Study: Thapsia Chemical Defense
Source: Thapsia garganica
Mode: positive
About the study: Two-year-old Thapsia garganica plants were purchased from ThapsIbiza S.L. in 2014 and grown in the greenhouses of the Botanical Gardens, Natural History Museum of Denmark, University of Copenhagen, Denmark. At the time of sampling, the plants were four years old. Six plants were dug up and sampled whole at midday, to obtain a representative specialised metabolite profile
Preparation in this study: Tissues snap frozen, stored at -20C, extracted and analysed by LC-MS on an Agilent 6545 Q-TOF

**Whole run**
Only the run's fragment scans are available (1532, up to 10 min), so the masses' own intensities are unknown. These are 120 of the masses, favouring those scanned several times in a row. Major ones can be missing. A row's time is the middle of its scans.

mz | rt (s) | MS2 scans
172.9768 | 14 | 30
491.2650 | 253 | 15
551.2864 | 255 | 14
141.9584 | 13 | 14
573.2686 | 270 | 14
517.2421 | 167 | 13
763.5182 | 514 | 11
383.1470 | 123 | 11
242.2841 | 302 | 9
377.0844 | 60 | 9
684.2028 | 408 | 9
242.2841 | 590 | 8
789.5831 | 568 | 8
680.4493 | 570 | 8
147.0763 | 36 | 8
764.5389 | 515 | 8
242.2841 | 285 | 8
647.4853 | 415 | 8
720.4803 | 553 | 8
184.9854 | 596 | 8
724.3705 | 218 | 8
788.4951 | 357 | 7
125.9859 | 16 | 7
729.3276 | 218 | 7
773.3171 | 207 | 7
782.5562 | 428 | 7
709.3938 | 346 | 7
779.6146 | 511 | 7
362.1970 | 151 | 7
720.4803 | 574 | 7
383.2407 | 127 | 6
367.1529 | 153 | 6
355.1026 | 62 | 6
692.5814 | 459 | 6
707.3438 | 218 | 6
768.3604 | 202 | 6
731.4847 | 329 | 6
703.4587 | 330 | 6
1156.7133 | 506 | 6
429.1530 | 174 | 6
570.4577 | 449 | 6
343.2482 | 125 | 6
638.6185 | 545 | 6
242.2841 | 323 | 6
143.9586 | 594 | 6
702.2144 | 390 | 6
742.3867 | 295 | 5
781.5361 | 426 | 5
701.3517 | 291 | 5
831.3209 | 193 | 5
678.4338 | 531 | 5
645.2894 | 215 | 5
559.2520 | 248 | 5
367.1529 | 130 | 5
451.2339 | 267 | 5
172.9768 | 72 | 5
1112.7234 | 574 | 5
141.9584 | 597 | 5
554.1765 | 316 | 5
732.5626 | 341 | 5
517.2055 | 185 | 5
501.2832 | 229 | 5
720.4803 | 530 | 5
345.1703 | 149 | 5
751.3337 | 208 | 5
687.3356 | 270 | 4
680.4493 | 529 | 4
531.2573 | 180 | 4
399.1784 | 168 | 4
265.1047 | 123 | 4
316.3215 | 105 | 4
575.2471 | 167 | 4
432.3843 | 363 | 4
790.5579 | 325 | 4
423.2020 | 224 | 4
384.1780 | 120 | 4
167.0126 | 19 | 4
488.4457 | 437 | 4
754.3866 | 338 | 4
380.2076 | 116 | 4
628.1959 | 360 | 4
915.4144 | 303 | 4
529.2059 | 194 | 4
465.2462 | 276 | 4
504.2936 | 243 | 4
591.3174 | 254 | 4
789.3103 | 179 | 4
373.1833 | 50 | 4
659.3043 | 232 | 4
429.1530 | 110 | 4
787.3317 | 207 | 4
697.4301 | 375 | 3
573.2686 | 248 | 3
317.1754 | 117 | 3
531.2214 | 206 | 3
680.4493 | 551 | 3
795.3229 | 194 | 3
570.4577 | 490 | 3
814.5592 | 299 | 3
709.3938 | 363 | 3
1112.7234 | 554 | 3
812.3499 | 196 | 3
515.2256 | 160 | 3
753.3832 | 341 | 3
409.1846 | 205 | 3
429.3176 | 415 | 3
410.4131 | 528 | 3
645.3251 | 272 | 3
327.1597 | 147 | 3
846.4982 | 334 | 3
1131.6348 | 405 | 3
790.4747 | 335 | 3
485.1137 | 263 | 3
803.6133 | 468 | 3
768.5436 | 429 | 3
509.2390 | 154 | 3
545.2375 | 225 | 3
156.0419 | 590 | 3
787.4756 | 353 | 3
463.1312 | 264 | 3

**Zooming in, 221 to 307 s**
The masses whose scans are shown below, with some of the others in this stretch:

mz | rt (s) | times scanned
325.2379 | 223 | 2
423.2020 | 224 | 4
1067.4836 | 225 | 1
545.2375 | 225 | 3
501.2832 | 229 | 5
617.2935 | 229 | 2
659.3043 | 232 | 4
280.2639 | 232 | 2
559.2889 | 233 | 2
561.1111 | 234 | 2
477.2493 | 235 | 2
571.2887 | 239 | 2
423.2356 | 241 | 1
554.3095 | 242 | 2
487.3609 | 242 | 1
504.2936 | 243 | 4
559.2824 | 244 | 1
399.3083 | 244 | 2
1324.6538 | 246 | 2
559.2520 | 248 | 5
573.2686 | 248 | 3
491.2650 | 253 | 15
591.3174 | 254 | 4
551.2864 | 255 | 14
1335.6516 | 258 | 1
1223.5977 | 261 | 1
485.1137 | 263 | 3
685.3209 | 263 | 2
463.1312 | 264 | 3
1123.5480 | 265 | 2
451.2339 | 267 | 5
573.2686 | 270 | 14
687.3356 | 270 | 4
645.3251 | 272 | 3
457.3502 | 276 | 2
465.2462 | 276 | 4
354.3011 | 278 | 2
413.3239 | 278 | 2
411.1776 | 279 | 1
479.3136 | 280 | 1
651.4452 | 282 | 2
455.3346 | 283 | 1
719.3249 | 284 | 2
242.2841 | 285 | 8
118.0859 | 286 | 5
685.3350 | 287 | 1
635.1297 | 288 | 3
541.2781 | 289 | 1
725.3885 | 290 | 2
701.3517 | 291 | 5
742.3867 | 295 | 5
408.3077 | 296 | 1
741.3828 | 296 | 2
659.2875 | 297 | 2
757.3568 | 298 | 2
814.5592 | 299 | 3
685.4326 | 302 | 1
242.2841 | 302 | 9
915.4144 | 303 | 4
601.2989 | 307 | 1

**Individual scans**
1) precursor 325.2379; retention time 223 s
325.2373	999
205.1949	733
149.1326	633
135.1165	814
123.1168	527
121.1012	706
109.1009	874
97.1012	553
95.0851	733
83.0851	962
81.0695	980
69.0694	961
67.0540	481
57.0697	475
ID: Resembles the [M+H-H2O]+ spectrum of MG 16:1 (m/z 311.2581); the precursor differs by +O -H2. Ion formula C19H33O4+. Reads as CH2 oxidized to a carbonyl. The link is tentative.
Assigned peaks: m/z 325.2373 C19H33O4+ precursor; m/z 149.1326 C11H17+; m/z 135.1165 C10H15+; m/z 123.1168 C9H15+; m/z 121.1012 C9H13+; m/z 109.1009 C8H13+; m/z 97.1012 C7H13+; m/z 95.0851 C7H11+; m/z 83.0851 C6H11+; m/z 81.0695 C6H9+; m/z 69.0694 C5H9+; m/z 67.0540 C5H7+; m/z 57.0697 C4H9+

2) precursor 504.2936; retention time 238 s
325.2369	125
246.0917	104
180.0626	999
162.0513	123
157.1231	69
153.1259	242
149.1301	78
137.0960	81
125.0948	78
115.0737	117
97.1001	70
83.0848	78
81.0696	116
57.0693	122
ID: Likely Olumacostat glasaretil, CCCCCCCCCCCCCCOc1ccc(C(=O)OCC(=O)N(C)CC(=O)OCC)o1 or a close isomer (C26H43NO7, [M+Na]+). Confidence 0.83. Likely class: Carboxylic acids and derivatives.
Assigned peaks: m/z 325.2369 C19H33O4+; m/z 246.0917 C17H12NO+; m/z 180.0626 C7H11NNaO3+; m/z 162.0513 C7H9NNaO2+; m/z 153.1259 C10H17O+; m/z 137.0960 C9H13O+; m/z 125.0948 C8H13O+; m/z 97.1001 C7H13+; m/z 83.0848 C6H11+; m/z 81.0696 C6H9+; m/z 57.0693 C4H9+

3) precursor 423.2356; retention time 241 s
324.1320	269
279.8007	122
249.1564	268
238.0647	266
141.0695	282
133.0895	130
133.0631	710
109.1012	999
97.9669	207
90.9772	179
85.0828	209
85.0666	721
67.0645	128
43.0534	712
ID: Small ions: 141.0695 C11H9+, 109.1012 C8H13+, 43.0534 C3H7+.

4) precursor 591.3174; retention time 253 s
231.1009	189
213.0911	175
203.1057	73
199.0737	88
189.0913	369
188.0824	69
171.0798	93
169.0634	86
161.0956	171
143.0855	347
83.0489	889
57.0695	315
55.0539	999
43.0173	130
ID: Composition C32H47O10+; not identified further. Confidence 0.97.
Assigned peaks: m/z 231.1009 C14H15O3+; m/z 213.0911 C14H13O2+; m/z 203.1057 C13H15O2+; m/z 199.0737 C13H11O2+; m/z 189.0913 C12H13O2+; m/z 171.0798 C12H11O+; m/z 169.0634 C12H9O+; m/z 161.0956 C11H13O+; m/z 143.0855 C11H11+; m/z 83.0489 C5H7O+; m/z 57.0695 C4H9+; m/z 55.0539 C4H7+; m/z 43.0173 C2H3O+

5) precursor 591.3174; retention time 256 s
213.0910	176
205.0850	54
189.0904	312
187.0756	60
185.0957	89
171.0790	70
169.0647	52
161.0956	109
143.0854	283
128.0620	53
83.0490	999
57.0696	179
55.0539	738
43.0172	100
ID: Composition C32H47O10+; not identified further. Confidence 0.97.
Assigned peaks: m/z 213.0910 C14H13O2+; m/z 205.0850 C12H13O3+; m/z 189.0904 C12H13O2+; m/z 187.0756 C12H11O2+; m/z 185.0957 C13H13O+; m/z 171.0790 C12H11O+; m/z 169.0647 C12H9O+; m/z 161.0956 C11H13O+; m/z 143.0854 C11H11+; m/z 83.0490 C5H7O+; m/z 57.0696 C4H9+; m/z 55.0539 C4H7+; m/z 43.0172 C2H3O+

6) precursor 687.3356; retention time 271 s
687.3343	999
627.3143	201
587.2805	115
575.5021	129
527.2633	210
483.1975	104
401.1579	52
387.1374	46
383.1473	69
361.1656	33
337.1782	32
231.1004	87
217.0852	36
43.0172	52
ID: Ion C35H52NaO12+, likely [M+Na]+ of C35H52O12; structure open. Confidence 0.92. Likely class: Carboxylic acids and derivatives.
Assigned peaks: m/z 687.3343 C35H52NaO12+ precursor; m/z 483.1975 C25H32NaO8+; m/z 387.1374 C19H24NaO7+; m/z 361.1656 C20H25O6+; m/z 231.1004 C14H15O3+; m/z 217.0852 C13H13O3+; m/z 43.0172 C2H3O+
Candidates for C35H52O12 [M+Na]+, with the chance of each: CC=C(C)C(=O)OC1C(C)=C2C(C1OC(=O)CCCCCCC)C(C)(OC(C)=O)CC(OC(=O)C(C)CC)C1(O)C2OC(=O)C1(C)O 0.21; CC=C(C)C(=O)OC1C(C)=C2C(C1OC(=O)CCCC(C)CC)C(C)(OC(C)=O)CC(OC(=O)C(C)CC)C1(O)C2OC(=O)C1(C)O 0.07; CC=C(C)C(=O)OC1C(C)=C2C(C1OC(=O)CCCCC(C)C)C(C)(OC(C)=O)CC(OC(=O)C(C)CC)C1(O)C2OC(=O)C1(C)O 0.03; none of these 0.69

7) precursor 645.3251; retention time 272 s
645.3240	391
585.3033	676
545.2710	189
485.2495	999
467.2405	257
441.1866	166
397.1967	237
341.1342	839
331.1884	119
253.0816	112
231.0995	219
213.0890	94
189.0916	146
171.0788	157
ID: Ion C33H50NaO11+, likely [M+Na]+ of C33H50O11; structure open. Confidence 0.97. Likely class: Carboxylic acids and derivatives.
Assigned peaks: m/z 645.3240 C33H50NaO11+ precursor; m/z 467.2405 C26H36NaO6+; m/z 441.1866 C23H30NaO7+; m/z 397.1967 C22H30NaO5+; m/z 341.1342 C18H22NaO5+; m/z 253.0816 C14H14NaO3+; m/z 189.0916 C12H13O2+; m/z 171.0788 C12H11O+
Candidates for C33H50O11 [M+Na]+, with the chance of each: CC=C(C)C(=O)OC1C(C)=C2C(C1OC(=O)CCCCCCC)C(C)(OC(C)=O)CC(OC(=O)CCC)C1(O)CC(O)OC21 (in silico) 0.06; CC=C(C)C(=O)OC1C(C)=C2C(C1OC(=O)CCCCCCC)C(C)(OC(C)=O)CC(OC(=O)CCC)C1(O)C(O)COC21 (in silico) 0.04; none of these 0.90

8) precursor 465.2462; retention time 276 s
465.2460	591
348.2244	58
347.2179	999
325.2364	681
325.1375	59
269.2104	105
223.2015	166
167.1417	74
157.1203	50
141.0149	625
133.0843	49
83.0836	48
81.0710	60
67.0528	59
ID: Ion C23H38NaO8+, likely [M+Na]+ of C23H38O8; structure open. Confidence 0.97.
Assigned peaks: m/z 465.2460 C23H38NaO8+ precursor; m/z 347.2179 C19H32NaO4+; m/z 325.2364 C19H33O4+; m/z 269.2104 C16H29O3+; m/z 223.2015 C13H28NaO+; m/z 167.1417 C11H19O+; m/z 141.0149 C4H6NaO4+
Candidates for C23H38O8 [M+Na]+, with the chance of each: O=C(O)CCC(=O)OCC1COC(=O)CCCCCCCCCCCCCCC(=O)O1 (in silico) 0.16; none of these 0.84

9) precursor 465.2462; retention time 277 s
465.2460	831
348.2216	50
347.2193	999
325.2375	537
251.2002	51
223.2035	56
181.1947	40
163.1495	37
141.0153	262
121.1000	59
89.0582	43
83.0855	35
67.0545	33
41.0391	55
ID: Ion C23H38NaO8+, likely [M+Na]+ of C23H38O8; structure open. Confidence 0.97.
Assigned peaks: m/z 465.2460 C23H38NaO8+ precursor; m/z 325.2375 C19H33O4+; m/z 251.2002 C16H27O2+; m/z 141.0153 C4H6NaO4+; m/z 121.1000 C9H13+; m/z 41.0391 C3H5+
Candidates for C23H38O8 [M+Na]+, with the chance of each: O=C(O)CCC(=O)OCC1COC(=O)CCCCCCCCCCCCCCC(=O)O1 (in silico) 0.16; none of these 0.84

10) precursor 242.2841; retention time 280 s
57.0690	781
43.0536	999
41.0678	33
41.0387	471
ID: Composition C16H36N+; not identified further. Confidence 1.00. Likely class: Organonitrogen compounds.
Assigned peaks: m/z 57.0690 C4H9+; m/z 43.0536 C3H7+; m/z 41.0387 C3H5+

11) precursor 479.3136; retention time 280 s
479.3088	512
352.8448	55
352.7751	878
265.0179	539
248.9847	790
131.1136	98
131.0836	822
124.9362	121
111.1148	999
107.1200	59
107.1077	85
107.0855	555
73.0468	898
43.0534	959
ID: Best ion formula, uncertain: C29H44NaO4+. Some main peaks are unassigned, so the spectrum may be mixed.

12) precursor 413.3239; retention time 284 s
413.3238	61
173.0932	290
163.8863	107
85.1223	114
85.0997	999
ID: Best ion formula, uncertain: C22H46NaO5+. This ion alone may not settle the call. Confidence 0.61.
Assigned peaks: m/z 413.3238 C22H46NaO5+ precursor; m/z 85.0997 C6H13+

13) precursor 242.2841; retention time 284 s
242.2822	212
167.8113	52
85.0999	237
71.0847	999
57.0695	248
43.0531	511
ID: Composition C16H36N+; not identified further. Confidence 1.00. Likely class: Organonitrogen compounds.
Assigned peaks: m/z 242.2822 C16H36N+ precursor; m/z 85.0999 C6H13+; m/z 71.0847 C5H11+; m/z 57.0695 C4H9+; m/z 43.0531 C3H7+

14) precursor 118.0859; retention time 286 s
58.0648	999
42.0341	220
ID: Composition C5H12NO2+; not identified further. Confidence 0.99.
Assigned peaks: m/z 58.0648 C3H8N+; m/z 42.0341 C2H4N+

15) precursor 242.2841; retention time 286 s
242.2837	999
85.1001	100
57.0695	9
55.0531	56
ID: Composition C16H36N+; not identified further. Confidence 1.00. Likely class: Organonitrogen compounds.
Assigned peaks: m/z 242.2837 C16H36N+ precursor; m/z 85.1001 C6H13+; m/z 57.0695 C4H9+; m/z 55.0531 C4H7+

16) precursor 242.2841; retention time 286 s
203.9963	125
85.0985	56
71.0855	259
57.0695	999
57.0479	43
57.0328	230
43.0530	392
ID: Composition C16H36N+; not identified further. Confidence 1.00. Likely class: Organonitrogen compounds.
Assigned peaks: m/z 71.0855 C5H11+; m/z 57.0695 C4H9+; m/z 43.0530 C3H7+

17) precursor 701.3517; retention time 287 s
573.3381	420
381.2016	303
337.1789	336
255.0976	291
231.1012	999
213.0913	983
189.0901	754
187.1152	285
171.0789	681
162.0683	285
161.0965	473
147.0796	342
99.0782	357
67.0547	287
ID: Best ion formula, uncertain: C36H54NaO12+. A better scan would help confirm this. Confidence 0.75.
Assigned peaks: m/z 381.2016 C22H30NaO4+; m/z 337.1789 C22H25O3+; m/z 255.0976 C14H16NaO3+; m/z 231.1012 C14H15O3+; m/z 213.0913 C14H13O2+; m/z 189.0901 C12H13O2+; m/z 171.0789 C12H11O+; m/z 161.0965 C11H13O+; m/z 147.0796 C10H11O+; m/z 67.0547 C5H7+

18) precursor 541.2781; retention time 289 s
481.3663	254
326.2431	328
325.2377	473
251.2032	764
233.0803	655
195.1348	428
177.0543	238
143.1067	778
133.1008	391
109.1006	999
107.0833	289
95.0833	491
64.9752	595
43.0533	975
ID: Small ions: 143.1067 C8H15O2+, 133.1008 C10H13+, 109.1006 C8H13+, 43.0533 C3H7+. Candidate ion formulas, none certain: C29H42NaO8+ 0.09.

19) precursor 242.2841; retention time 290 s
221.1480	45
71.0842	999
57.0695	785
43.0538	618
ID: Composition C16H36N+; not identified further. Confidence 1.00. Likely class: Organonitrogen compounds.
Assigned peaks: m/z 71.0842 C5H11+; m/z 57.0695 C4H9+; m/z 43.0538 C3H7+

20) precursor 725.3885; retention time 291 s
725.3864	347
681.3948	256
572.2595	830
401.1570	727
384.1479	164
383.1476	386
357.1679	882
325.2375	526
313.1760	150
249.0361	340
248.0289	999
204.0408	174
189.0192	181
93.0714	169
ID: Neutral losses: CO2 to 681.3948.

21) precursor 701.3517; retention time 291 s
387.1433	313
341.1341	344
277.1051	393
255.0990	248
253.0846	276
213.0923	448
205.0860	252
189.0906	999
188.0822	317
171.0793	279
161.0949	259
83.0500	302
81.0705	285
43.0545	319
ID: Best ion formula, uncertain: C36H54NaO12+. A better scan would help confirm this. Confidence 0.83.
Assigned peaks: m/z 387.1433 C21H23O7+; m/z 341.1341 C18H22NaO5+; m/z 253.0846 C16H13O3+; m/z 205.0860 C12H13O3+; m/z 189.0906 C12H13O2+; m/z 188.0822 C12H12O2+•; m/z 171.0793 C12H11O+; m/z 161.0949 C11H13O+; m/z 83.0500 C5H7O+; m/z 81.0705 C6H9+; m/z 43.0545 C3H7+

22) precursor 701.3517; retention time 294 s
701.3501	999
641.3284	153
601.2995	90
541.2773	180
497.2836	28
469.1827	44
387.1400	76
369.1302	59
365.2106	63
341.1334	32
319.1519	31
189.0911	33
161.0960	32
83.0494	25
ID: Ion C36H54NaO12+, likely [M+Na]+ of C36H54O12; structure open. Confidence 0.88.
Assigned peaks: m/z 701.3501 C36H54NaO12+ precursor; m/z 641.3284 C34H50NaO10+; m/z 497.2836 C28H42NaO6+; m/z 469.1827 C24H30NaO8+; m/z 365.2106 C24H29O3+; m/z 189.0911 C12H13O2+; m/z 161.0960 C11H13O+; m/z 83.0494 C5H7O+
Candidates for C36H54O12 [M+Na]+, with the chance of each: CC=C(C)C(=O)OC1C(C)=C2C(C1OC(=O)CCCCCCCCC)C(C)(OC(C)=O)CC(OC(=O)CCC)C1(O)C2OC(=O)C1(C)O (in silico) 0.11; CC=C(C)C(=O)OC1C(C)=C2C(C1OC(=O)CCCCCCC)C(C)(OC(=O)CCC)CC(OC(=O)CCC)C1(O)C2OC(=O)C1(C)O 0.09; CC=C(C)C(=O)OC1C(C)=C2C(C1OC(=O)CCCCC(C)CC)C(C)(OC(C)=O)CC(OC(=O)C(C)CC)C1(O)C2OC(=O)C1(C)O 0.06; none of these 0.74

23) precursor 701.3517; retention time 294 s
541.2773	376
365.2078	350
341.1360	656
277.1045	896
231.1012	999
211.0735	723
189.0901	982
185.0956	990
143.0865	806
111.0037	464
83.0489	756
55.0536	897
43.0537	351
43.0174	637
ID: Best ion formula, uncertain: C36H54NaO12+. A better scan would help confirm this. Confidence 0.72.
Assigned peaks: m/z 231.1012 C14H15O3+; m/z 189.0901 C12H13O2+; m/z 185.0956 C13H13O+; m/z 83.0489 C5H7O+; m/z 55.0536 C4H7+; m/z 43.0537 C3H7+; m/z 43.0174 C2H3O+

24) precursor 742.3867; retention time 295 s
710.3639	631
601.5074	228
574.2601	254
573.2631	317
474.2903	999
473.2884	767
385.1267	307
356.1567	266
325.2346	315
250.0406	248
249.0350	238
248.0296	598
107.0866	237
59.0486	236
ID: Formula only (level 4): C41H49F2N7O4, [M+H]+.
Assigned peaks: m/z 710.3639 C40H46F2N7O3+; m/z 574.2601 C32H34F2N5O3+; m/z 107.0866 C5H12FO+; m/z 59.0486 C3H7O+

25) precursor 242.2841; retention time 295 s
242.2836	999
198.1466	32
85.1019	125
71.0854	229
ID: Composition C16H36N+; not identified further. Confidence 1.00. Likely class: Organonitrogen compounds.
Assigned peaks: m/z 242.2836 C16H36N+ precursor; m/z 85.1019 C6H13+; m/z 71.0854 C5H11+

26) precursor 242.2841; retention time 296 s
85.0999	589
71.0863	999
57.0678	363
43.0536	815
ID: Composition C16H36N+; not identified further. Confidence 1.00. Likely class: Organonitrogen compounds.
Assigned peaks: m/z 85.0999 C6H13+; m/z 71.0863 C5H11+; m/z 43.0536 C3H7+

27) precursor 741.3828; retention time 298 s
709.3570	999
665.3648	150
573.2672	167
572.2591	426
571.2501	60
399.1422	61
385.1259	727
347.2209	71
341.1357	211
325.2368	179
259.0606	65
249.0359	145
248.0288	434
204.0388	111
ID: Best ion formula, uncertain: C39H58NaO12+. Confidence 0.66.
Assigned peaks: m/z 709.3570 C38H54NaO11+; m/z 347.2209 C21H31O4+; m/z 325.2368 C19H33O4+; m/z 259.0606 C14H11O5+; m/z 249.0359 C10H10NaO6+; m/z 248.0288 C10H9NaO6+•; m/z 204.0388 C9H9NaO4+•

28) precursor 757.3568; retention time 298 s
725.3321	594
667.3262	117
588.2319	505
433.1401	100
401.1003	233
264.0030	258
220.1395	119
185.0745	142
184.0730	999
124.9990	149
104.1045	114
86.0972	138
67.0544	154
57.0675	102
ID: Neutral losses: CH4O to 725.3321. Small ions: 86.0972 C5H12N+, 67.0544 C5H7+.

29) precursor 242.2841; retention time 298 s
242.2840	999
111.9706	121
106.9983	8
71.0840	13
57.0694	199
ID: Composition C16H36N+; not identified further. Confidence 1.00. Likely class: Organonitrogen compounds.
Assigned peaks: m/z 242.2840 C16H36N+ precursor; m/z 57.0694 C4H9+

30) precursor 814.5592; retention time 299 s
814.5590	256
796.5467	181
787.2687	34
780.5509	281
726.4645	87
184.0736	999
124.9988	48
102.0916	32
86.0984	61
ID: Best ion formula, uncertain: C44H81NO10P+. Confidence 0.83. Likely class: Glycerophospholipids.
Assigned peaks: m/z 814.5590 C44H81NO10P+ precursor; m/z 796.5467 C44H79NO9P+; m/z 726.4645 C39H69NO9P+; m/z 184.0736 C5H15NO4P+; m/z 124.9988 C2H6O4P+

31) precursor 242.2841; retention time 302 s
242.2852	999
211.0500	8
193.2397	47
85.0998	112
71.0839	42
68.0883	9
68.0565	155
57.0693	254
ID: Composition C16H36N+; not identified further. Confidence 0.98. Likely class: Organonitrogen compounds. A better scan would help confirm this.
Assigned peaks: m/z 242.2852 C16H36N+ precursor; m/z 85.0998 C6H13+; m/z 57.0693 C4H9+

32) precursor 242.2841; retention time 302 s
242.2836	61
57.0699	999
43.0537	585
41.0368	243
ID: Composition C16H36N+; not identified further. Confidence 1.00. Likely class: Organonitrogen compounds.
Assigned peaks: m/z 242.2836 C16H36N+ precursor; m/z 57.0699 C4H9+; m/z 43.0537 C3H7+

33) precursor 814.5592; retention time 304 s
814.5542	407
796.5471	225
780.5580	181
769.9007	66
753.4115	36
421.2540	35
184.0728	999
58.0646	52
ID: Best ion formula, uncertain: C44H81NO10P+. Confidence 0.83. Likely class: Glycerophospholipids.
Assigned peaks: m/z 814.5542 C44H81NO10P+ precursor; m/z 796.5471 C44H79NO9P+; m/z 184.0728 C5H15NO4P+; m/z 58.0646 C3H8N+

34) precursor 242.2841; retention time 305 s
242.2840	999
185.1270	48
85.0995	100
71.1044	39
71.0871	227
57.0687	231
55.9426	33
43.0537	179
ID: Composition C16H36N+; not identified further. A better scan would help confirm this.

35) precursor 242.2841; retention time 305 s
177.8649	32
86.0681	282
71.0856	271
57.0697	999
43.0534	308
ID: Composition C16H36N+; not identified further. Confidence 1.00. Likely class: Organonitrogen compounds.
Assigned peaks: m/z 71.0856 C5H11+; m/z 57.0697 C4H9+; m/z 43.0534 C3H7+

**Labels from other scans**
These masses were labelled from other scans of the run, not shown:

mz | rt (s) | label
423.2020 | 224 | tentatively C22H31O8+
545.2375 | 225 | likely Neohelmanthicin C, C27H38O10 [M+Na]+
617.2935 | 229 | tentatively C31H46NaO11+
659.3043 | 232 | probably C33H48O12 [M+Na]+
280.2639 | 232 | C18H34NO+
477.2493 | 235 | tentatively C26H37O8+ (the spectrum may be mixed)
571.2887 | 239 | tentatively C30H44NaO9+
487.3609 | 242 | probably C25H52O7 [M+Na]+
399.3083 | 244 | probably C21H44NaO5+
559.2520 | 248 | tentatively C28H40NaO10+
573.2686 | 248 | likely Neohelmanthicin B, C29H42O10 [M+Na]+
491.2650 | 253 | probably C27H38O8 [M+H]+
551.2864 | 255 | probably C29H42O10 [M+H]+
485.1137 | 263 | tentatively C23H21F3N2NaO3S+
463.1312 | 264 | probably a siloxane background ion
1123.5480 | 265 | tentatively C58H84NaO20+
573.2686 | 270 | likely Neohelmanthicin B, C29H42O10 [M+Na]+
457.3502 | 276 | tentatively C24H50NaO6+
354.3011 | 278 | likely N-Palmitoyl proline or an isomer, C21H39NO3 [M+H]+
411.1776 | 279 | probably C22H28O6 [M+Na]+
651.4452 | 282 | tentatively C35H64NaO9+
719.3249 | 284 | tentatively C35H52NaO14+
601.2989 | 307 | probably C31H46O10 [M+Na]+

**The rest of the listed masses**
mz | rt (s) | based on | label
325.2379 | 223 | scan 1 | C19H33O4+
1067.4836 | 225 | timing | probably [2M+Na]+ of the molecule that gives 545.2375 (likely Neohelmanthicin C)
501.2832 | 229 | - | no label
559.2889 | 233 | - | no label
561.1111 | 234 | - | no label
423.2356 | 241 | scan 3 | no label
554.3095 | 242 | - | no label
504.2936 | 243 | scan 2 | likely Olumacostat glasaretil or an isomer, C26H43NO7 [M+Na]+
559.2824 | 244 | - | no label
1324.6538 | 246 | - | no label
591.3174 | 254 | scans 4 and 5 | C32H47O10+
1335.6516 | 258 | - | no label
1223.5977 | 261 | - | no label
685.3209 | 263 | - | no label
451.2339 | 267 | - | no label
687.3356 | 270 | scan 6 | probably C35H52O12 [M+Na]+
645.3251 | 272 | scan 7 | probably C33H50O11 [M+Na]+
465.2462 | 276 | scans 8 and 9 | probably C23H38O8 [M+Na]+
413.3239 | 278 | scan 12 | tentatively C22H46NaO5+
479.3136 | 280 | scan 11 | tentatively C29H44NaO4+ (the spectrum may be mixed)
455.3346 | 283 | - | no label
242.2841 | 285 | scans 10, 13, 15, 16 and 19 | C16H36N+
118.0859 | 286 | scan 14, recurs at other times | C5H12NO2+ (perhaps background, or a peak's tail)
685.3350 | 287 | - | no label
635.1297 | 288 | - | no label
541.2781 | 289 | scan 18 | no label
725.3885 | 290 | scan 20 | no label
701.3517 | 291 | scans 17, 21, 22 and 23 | probably C36H54O12 [M+Na]+
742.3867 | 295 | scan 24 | probably C41H49F2N7O4 [M+H]+
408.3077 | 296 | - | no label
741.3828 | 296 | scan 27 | tentatively C39H58NaO12+
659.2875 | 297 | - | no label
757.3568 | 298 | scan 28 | no label
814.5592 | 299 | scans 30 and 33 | tentatively C44H81NO10P+
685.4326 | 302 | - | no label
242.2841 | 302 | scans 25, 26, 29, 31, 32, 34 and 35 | C16H36N+
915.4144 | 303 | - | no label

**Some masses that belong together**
- At 225 s, 2 masses probably come from one molecule, likely Neohelmanthicin C (C27H38O10): 545.2375 [M+Na]+ and 1067.4836 [2M+Na]+.